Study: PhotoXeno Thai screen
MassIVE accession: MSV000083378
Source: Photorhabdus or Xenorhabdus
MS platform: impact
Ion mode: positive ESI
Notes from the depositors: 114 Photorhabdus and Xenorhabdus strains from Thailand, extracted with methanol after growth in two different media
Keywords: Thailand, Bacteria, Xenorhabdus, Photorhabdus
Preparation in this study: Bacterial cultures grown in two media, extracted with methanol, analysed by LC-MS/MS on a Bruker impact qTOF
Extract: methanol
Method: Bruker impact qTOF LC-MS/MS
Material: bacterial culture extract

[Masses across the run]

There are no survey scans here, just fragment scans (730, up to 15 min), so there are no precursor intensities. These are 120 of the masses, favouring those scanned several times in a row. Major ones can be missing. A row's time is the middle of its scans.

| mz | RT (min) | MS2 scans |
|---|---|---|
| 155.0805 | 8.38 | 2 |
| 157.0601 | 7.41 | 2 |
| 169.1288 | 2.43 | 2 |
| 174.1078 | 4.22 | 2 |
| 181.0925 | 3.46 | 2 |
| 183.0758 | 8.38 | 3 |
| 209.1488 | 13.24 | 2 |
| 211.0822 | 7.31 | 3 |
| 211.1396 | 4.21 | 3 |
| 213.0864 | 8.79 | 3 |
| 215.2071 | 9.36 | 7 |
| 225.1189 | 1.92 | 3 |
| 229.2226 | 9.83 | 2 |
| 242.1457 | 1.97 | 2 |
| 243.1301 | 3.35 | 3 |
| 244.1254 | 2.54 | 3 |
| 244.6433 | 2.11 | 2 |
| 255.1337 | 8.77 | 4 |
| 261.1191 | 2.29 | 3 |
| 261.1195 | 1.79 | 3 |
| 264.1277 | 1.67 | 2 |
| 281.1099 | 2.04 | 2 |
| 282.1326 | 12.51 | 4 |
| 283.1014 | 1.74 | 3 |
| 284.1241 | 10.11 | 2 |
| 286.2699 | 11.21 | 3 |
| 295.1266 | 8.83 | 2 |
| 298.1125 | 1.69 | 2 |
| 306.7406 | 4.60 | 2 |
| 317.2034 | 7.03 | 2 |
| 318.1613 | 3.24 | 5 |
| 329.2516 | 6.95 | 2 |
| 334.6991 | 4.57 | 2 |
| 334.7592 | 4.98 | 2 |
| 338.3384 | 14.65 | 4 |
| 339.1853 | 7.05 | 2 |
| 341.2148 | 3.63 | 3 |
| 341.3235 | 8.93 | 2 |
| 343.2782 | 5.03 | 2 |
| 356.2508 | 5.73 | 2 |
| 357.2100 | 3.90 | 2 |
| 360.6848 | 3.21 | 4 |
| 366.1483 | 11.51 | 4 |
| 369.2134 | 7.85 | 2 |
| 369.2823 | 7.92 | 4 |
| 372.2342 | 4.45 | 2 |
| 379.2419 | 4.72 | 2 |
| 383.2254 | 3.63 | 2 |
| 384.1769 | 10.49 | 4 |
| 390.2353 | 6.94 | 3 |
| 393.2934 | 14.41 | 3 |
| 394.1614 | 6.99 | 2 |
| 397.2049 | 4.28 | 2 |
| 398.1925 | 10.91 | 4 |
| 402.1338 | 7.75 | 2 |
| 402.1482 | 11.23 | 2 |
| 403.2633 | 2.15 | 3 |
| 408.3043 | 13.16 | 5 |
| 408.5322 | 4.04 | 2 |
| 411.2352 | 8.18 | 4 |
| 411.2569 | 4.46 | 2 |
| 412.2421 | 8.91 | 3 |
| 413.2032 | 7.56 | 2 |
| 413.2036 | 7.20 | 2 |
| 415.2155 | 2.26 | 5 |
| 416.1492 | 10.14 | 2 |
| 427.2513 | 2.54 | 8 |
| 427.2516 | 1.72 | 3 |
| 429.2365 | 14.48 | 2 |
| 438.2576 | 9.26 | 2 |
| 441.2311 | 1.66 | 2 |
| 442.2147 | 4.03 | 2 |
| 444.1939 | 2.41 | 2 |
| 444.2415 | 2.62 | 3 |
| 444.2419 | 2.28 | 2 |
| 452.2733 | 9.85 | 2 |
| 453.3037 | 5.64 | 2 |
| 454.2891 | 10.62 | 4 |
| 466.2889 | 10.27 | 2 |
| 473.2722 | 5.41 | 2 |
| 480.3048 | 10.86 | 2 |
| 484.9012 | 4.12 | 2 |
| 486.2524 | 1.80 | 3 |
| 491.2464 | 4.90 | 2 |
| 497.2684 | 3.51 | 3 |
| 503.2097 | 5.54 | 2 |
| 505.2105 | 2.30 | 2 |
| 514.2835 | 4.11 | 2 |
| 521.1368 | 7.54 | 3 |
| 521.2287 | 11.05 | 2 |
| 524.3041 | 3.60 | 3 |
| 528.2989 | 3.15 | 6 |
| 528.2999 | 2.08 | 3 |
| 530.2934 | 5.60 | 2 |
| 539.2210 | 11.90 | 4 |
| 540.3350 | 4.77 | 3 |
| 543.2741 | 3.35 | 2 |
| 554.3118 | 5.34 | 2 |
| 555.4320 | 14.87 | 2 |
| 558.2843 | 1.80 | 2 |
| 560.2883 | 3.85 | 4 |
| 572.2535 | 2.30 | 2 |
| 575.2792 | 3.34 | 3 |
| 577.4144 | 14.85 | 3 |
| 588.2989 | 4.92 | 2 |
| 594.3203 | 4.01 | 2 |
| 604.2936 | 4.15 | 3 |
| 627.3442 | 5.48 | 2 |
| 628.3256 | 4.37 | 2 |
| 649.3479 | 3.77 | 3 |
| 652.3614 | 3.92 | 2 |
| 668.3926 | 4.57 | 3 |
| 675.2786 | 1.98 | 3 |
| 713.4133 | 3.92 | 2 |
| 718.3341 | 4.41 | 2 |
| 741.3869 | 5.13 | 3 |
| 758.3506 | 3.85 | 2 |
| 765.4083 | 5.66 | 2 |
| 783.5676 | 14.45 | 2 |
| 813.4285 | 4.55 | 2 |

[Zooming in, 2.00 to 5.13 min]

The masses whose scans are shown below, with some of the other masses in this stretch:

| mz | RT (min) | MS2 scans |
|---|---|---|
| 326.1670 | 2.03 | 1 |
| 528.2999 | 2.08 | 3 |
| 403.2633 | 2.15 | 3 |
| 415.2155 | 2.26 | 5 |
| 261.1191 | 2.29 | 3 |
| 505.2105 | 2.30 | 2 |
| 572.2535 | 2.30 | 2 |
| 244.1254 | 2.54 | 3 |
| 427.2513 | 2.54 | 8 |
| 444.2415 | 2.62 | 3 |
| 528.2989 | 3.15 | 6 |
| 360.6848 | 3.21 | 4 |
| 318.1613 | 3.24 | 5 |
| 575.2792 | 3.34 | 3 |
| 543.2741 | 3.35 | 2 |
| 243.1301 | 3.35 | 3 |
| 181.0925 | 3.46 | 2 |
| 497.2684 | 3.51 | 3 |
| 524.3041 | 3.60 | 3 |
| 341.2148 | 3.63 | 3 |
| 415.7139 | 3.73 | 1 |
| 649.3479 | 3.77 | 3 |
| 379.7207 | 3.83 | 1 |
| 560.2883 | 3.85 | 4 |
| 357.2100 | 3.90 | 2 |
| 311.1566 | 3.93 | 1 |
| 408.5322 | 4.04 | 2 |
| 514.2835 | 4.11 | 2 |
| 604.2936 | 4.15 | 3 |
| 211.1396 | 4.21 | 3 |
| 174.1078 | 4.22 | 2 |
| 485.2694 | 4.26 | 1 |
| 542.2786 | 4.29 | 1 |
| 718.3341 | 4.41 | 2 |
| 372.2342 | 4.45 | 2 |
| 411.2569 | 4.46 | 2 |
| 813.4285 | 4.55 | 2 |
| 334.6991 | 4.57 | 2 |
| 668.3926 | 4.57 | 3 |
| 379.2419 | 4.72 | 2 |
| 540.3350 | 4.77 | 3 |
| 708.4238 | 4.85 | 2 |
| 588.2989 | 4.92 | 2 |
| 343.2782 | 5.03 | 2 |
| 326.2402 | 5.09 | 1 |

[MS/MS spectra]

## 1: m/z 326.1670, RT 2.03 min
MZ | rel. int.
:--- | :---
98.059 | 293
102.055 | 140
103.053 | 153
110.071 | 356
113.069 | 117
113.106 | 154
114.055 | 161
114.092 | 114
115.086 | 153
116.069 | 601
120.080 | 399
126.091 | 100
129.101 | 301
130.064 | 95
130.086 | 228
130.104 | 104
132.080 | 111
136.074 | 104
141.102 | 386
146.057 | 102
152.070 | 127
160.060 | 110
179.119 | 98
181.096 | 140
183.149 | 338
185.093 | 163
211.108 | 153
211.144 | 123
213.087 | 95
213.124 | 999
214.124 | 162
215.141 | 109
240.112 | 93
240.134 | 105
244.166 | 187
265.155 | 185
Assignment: Candidate ion formulas, none certain: C15H24N3O5+, score 0.10. Small ions: 116.069 C5H10NO2+, 115.086 C5H11N2O+, 114.055 C5H8NO2+, 113.106 C6H13N2+, 102.055 C4H8NO2+.

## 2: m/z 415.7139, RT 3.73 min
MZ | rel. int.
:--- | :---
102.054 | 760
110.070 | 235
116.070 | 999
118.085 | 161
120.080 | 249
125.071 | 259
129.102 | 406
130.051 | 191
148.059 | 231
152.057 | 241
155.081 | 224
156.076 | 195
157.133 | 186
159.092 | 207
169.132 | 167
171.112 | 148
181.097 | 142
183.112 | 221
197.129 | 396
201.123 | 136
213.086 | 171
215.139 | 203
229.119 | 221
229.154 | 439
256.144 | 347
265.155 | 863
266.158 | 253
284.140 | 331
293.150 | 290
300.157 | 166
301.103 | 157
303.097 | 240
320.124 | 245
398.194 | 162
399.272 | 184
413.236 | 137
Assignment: Small ions: 118.085 C5H12NO2+, 116.070 C5H10NO2+, 102.054 C4H8NO2+.

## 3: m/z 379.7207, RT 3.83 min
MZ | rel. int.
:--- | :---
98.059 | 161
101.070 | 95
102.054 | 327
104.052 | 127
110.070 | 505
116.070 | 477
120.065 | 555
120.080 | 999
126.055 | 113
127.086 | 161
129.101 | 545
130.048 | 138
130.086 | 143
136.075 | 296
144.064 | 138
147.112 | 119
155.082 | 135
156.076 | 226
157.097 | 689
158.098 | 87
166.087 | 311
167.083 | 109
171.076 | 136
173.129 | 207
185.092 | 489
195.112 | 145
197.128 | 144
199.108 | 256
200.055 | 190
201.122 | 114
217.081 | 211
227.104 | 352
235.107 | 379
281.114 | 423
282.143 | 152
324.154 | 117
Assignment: Small ions: 116.070 C5H10NO2+, 102.054 C4H8NO2+, 101.070 C4H9N2O+.

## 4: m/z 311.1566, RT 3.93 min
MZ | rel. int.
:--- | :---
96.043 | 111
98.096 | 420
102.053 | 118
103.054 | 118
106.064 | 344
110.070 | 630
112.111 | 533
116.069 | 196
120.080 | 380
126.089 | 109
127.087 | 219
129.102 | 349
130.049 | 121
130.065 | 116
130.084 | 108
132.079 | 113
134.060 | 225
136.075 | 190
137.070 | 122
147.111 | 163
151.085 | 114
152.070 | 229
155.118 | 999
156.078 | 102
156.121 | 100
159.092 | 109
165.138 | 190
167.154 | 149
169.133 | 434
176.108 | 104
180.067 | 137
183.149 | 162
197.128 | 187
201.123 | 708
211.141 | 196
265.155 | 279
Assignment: Candidate ion formulas, none certain: C15H23N2O5+, score 0.16. Small ions: 167.154 C10H19N2+, 116.069 C5H10NO2+, 112.111 C7H14N+, 102.053 C4H8NO2+, 98.096 C6H12N+.

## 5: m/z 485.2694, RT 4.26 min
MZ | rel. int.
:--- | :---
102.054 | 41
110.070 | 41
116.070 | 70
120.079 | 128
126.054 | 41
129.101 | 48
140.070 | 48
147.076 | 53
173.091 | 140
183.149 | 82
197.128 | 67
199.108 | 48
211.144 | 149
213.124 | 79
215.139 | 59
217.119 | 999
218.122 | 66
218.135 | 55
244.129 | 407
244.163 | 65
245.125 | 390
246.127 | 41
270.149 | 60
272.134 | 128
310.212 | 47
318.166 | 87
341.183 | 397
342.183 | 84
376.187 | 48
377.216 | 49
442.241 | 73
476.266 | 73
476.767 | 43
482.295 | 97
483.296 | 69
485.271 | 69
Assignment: Ion formula probably C21H37N6O7+. This spectrum alone may not be enough to confirm it.

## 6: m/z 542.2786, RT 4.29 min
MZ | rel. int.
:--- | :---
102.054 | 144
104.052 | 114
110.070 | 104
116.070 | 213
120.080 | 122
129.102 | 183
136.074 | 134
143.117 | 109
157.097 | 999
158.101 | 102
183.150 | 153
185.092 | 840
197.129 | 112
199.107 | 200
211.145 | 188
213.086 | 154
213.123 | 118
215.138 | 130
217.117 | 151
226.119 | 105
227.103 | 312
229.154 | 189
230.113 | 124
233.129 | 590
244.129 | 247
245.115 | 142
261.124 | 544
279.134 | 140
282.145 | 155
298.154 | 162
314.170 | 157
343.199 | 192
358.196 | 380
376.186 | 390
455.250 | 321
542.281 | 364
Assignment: Small ions: 116.070 C5H10NO2+, 102.054 C4H8NO2+.

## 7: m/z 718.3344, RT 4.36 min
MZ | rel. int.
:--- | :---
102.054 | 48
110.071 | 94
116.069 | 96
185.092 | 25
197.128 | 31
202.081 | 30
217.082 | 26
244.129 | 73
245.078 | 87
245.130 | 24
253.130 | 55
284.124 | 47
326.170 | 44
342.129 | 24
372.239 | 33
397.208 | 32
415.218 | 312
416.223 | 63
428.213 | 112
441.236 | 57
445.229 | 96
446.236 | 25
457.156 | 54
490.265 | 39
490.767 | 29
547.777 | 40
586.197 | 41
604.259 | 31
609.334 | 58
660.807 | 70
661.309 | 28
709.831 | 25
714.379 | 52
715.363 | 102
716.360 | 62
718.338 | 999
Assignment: Small ions: 116.069 C5H10NO2+, 102.054 C4H8NO2+.

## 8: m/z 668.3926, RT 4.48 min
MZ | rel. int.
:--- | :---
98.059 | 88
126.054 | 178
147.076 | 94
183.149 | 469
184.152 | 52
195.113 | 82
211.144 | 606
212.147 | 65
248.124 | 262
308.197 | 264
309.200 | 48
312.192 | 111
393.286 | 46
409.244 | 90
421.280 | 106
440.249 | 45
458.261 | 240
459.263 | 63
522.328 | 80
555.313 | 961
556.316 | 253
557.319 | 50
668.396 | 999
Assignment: Fragments: 211.144 C11H19N2O2+, 183.149 C10H19N2O+. [M+H]+ of C31H53N7O9; a weak lead is CCC(C)C(N)C(=O)N1CCCC1C(=O)N1CCCC1C(=O)NC(CC(C)C)C(=O)NC(C(=O)NC(CCC(N)=O)C(=O)O)C(C)O or something close to it.
Possible structures for C31H53N7O9 [M+H]+ (probability):
  0.37 CCC(C)C(N)C(=O)N1CCCC1C(=O)N1CCCC1C(=O)NC(CC(C)C)C(=O)NC(C(=O)NC(CCC(N)=O)C(=O)O)C(C)O
  0.03 CCC(C)C(N)C(=O)N1CCCC1C(=O)N1CCCC1C(=O)NC(C(=O)NC(C(=O)NC(CCC(N)=O)C(=O)O)C(C)O)C(C)CC (in silico)
  0.60 other

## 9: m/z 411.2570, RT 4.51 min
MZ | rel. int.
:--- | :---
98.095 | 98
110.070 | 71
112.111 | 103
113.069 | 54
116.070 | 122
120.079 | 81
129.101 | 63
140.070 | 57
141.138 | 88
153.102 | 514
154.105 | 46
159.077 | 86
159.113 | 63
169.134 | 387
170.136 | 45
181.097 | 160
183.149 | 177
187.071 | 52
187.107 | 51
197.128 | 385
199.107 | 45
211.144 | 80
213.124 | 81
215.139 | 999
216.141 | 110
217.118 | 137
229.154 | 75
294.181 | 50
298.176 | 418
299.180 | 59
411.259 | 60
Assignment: Peaks explained: 215.139 C10H19N2O3+, 197.128 C10H17N2O2+, 169.134 C9H17N2O+, 153.102 C8H13N2O+. Likely formula C20H34N4O5 ([M+H]+, ion C20H35N4O5+).

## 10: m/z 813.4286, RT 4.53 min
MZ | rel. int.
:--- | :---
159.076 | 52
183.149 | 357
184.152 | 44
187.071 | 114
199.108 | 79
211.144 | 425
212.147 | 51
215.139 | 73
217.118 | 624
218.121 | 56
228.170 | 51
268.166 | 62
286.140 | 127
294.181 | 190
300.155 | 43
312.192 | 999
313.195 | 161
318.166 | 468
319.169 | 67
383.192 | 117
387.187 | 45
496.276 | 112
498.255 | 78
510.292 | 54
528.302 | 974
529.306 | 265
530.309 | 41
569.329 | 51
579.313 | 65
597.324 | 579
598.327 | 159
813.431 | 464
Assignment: Assigned product ions: 211.144 C11H19N2O2+, 199.108 C9H15N2O3+, 183.149 C10H19N2O+. Likely formula C36H60N8O13 ([M+H]+, ion C36H61N8O13+).

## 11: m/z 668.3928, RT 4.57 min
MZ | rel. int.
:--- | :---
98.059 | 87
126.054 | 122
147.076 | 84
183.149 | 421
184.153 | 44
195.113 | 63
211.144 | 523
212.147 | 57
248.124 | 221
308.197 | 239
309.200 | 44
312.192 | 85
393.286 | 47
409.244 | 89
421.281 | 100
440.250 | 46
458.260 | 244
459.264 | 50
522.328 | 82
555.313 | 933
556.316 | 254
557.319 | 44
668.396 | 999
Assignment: Fragment formulas: 211.144 C11H19N2O2+, 183.149 C10H19N2O+. [M+H]+ of C31H53N7O9; a weak lead is CCC(C)C(N)C(=O)N1CCCC1C(=O)N1CCCC1C(=O)NC(CC(C)C)C(=O)NC(C(=O)NC(CCC(N)=O)C(=O)O)C(C)O or something close to it.
Possible structures for C31H53N7O9 [M+H]+ (probability):
  0.24 CCC(C)C(N)C(=O)N1CCCC1C(=O)N1CCCC1C(=O)NC(CC(C)C)C(=O)NC(C(=O)NC(CCC(N)=O)C(=O)O)C(C)O
  0.76 other

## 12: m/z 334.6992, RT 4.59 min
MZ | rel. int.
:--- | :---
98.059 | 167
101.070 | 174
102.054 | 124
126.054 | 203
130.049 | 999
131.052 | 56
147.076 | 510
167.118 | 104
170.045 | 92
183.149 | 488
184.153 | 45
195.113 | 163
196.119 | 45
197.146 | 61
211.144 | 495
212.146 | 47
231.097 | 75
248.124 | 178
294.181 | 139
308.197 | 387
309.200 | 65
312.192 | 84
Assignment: Small ions: 102.054 C4H8NO2+, 101.070 C4H9N2O+.

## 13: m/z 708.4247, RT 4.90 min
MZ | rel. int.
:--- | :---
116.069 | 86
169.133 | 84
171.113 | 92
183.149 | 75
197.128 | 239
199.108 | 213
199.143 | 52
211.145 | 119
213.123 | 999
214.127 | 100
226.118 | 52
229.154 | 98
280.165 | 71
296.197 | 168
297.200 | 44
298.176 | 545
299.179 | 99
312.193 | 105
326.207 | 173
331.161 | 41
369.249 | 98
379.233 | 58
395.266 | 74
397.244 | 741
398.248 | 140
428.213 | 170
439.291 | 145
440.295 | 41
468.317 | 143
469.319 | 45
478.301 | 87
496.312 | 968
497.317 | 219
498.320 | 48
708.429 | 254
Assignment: Assigned product ions: 229.154 C11H21N2O3+, 213.123 C10H17N2O3+, 199.108 C9H15N2O3+, 197.128 C10H17N2O2+, 171.113 C8H15N2O2+, 116.069 C5H10NO2+. Likely CC(C)C(NC(=O)C(NC(=O)C1CCCN1C(=O)C(N)C(C)O)C(C)C)C(=O)NC(C(=O)N1CCCC1C(=O)N1CCCC1C(=O)O)C(C)C or a close isomer (C34H57N7O9, [M+H]+). Class: Polypeptides.

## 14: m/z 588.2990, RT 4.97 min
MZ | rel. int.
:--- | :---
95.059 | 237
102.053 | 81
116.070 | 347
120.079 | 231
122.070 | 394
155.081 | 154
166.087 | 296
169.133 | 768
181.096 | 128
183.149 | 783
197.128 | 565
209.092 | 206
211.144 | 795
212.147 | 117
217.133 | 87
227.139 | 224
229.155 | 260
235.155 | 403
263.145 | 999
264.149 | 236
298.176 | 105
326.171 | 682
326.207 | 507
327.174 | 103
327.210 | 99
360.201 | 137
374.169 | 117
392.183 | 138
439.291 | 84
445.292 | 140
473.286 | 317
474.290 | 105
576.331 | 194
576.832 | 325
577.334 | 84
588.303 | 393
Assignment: Assigned ions: 263.145 C12H23O6+, 211.144 C11H19N2O2+. [M+H]+ of C29H41N5O8; a weak lead is CC(C)C(NC(=O)C1CCCN1)C(=O)NC(CCC(=O)O)C(=O)N1CCCC1C(=O)NC(Cc1ccccc1)C(=O)O or something close to it.
Possible structures for C29H41N5O8 [M+H]+ (probability):
  0.12 CC(C)C(NC(=O)C1CCCN1)C(=O)NC(CCC(=O)O)C(=O)N1CCCC1C(=O)NC(Cc1ccccc1)C(=O)O
  0.88 other

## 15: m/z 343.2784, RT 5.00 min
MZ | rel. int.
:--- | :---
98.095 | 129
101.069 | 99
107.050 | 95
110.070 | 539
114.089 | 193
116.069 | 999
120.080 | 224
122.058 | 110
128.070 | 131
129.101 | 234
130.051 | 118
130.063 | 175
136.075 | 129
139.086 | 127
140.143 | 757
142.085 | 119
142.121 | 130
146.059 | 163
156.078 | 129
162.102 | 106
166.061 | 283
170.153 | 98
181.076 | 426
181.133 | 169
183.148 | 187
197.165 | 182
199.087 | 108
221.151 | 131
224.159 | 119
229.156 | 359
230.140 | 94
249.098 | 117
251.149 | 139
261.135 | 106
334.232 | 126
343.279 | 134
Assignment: Ion formula probably C16H35N6O2+. This scan alone may not settle the call.

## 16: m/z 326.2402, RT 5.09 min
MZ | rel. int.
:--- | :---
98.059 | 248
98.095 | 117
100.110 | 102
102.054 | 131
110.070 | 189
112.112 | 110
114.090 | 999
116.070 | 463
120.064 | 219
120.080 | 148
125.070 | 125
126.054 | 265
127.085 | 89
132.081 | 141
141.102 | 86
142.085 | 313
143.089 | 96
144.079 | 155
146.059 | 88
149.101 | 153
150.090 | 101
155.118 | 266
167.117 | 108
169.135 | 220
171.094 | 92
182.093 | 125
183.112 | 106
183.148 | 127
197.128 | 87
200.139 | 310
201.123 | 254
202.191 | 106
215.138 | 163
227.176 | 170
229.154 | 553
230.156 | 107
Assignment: Candidate ion formulas, none certain: C17H32N3O3+, score 0.22. Small ions: 120.064 C4H10NO3+, 116.070 C5H10NO2+, 112.112 C7H14N+, 102.054 C4H8NO2+, 98.095 C6H12N+.

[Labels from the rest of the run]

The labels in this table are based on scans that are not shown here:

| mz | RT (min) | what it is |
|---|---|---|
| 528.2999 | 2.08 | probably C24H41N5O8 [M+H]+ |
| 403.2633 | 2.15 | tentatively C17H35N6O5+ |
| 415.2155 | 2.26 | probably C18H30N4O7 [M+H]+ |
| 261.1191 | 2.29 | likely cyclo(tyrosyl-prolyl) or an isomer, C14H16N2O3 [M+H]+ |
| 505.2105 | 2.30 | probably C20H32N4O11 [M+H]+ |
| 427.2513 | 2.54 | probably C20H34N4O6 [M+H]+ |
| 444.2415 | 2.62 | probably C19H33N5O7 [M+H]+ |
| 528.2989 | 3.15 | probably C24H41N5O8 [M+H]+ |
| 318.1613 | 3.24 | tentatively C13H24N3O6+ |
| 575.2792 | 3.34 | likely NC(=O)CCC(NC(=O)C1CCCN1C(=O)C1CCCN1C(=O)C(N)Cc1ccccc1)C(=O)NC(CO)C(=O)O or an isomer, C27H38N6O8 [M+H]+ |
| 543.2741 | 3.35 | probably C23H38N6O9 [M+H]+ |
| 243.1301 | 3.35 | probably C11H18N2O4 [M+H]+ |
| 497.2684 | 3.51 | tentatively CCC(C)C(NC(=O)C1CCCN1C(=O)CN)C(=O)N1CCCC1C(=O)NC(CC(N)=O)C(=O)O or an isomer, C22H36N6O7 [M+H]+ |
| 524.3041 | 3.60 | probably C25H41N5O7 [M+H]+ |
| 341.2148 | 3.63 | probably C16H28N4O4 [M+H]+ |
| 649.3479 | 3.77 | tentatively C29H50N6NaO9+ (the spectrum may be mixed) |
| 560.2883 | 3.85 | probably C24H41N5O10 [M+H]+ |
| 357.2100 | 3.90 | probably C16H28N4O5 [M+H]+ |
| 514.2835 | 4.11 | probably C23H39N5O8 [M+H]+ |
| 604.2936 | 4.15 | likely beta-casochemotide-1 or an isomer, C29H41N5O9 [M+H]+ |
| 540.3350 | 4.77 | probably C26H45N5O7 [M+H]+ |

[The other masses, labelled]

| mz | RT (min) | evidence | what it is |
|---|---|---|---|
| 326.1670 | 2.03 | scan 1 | unlabelled |
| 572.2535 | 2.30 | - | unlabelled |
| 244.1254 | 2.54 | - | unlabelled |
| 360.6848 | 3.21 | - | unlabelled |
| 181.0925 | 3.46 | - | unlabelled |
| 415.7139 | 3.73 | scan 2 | unlabelled |
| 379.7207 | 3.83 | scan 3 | unlabelled |
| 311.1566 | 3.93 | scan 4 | unlabelled |
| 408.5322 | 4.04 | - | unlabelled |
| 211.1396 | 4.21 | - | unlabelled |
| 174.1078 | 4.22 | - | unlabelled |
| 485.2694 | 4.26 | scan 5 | tentatively C21H37N6O7+ |
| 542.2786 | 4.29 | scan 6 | unlabelled |
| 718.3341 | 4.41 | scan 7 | unlabelled |
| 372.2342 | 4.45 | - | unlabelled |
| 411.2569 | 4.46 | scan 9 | probably C20H34N4O5 [M+H]+ |
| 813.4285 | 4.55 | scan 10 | probably C36H60N8O13 [M+H]+ |
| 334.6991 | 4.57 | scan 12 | unlabelled |
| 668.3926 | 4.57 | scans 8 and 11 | tentatively CCC(C)C(N)C(=O)N1CCCC1C(=O)N1CCCC1C(=O)NC(CC(C)C)C(=O)NC(C(=O)NC(CCC(N)=O)C(=O)O)C(C)O or an isomer, C31H53N7O9 [M+H]+ |
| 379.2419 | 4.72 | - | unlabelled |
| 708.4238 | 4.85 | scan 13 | likely CC(C)C(NC(=O)C(NC(=O)C1CCCN1C(=O)C(N)C(C)O)C(C)C)C(=O)NC(C(=O)N1CCCC1C(=O)N1CCCC1C(=O)O)C(C)C or an isomer, C34H57N7O9 [M+H]+ |
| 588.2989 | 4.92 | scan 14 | tentatively CC(C)C(NC(=O)C1CCCN1)C(=O)NC(CCC(=O)O)C(=O)N1CCCC1C(=O)NC(Cc1ccccc1)C(=O)O or an isomer, C29H41N5O8 [M+H]+ |
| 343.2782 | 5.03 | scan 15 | tentatively C16H35N6O2+ |
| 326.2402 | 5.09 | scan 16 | unlabelled |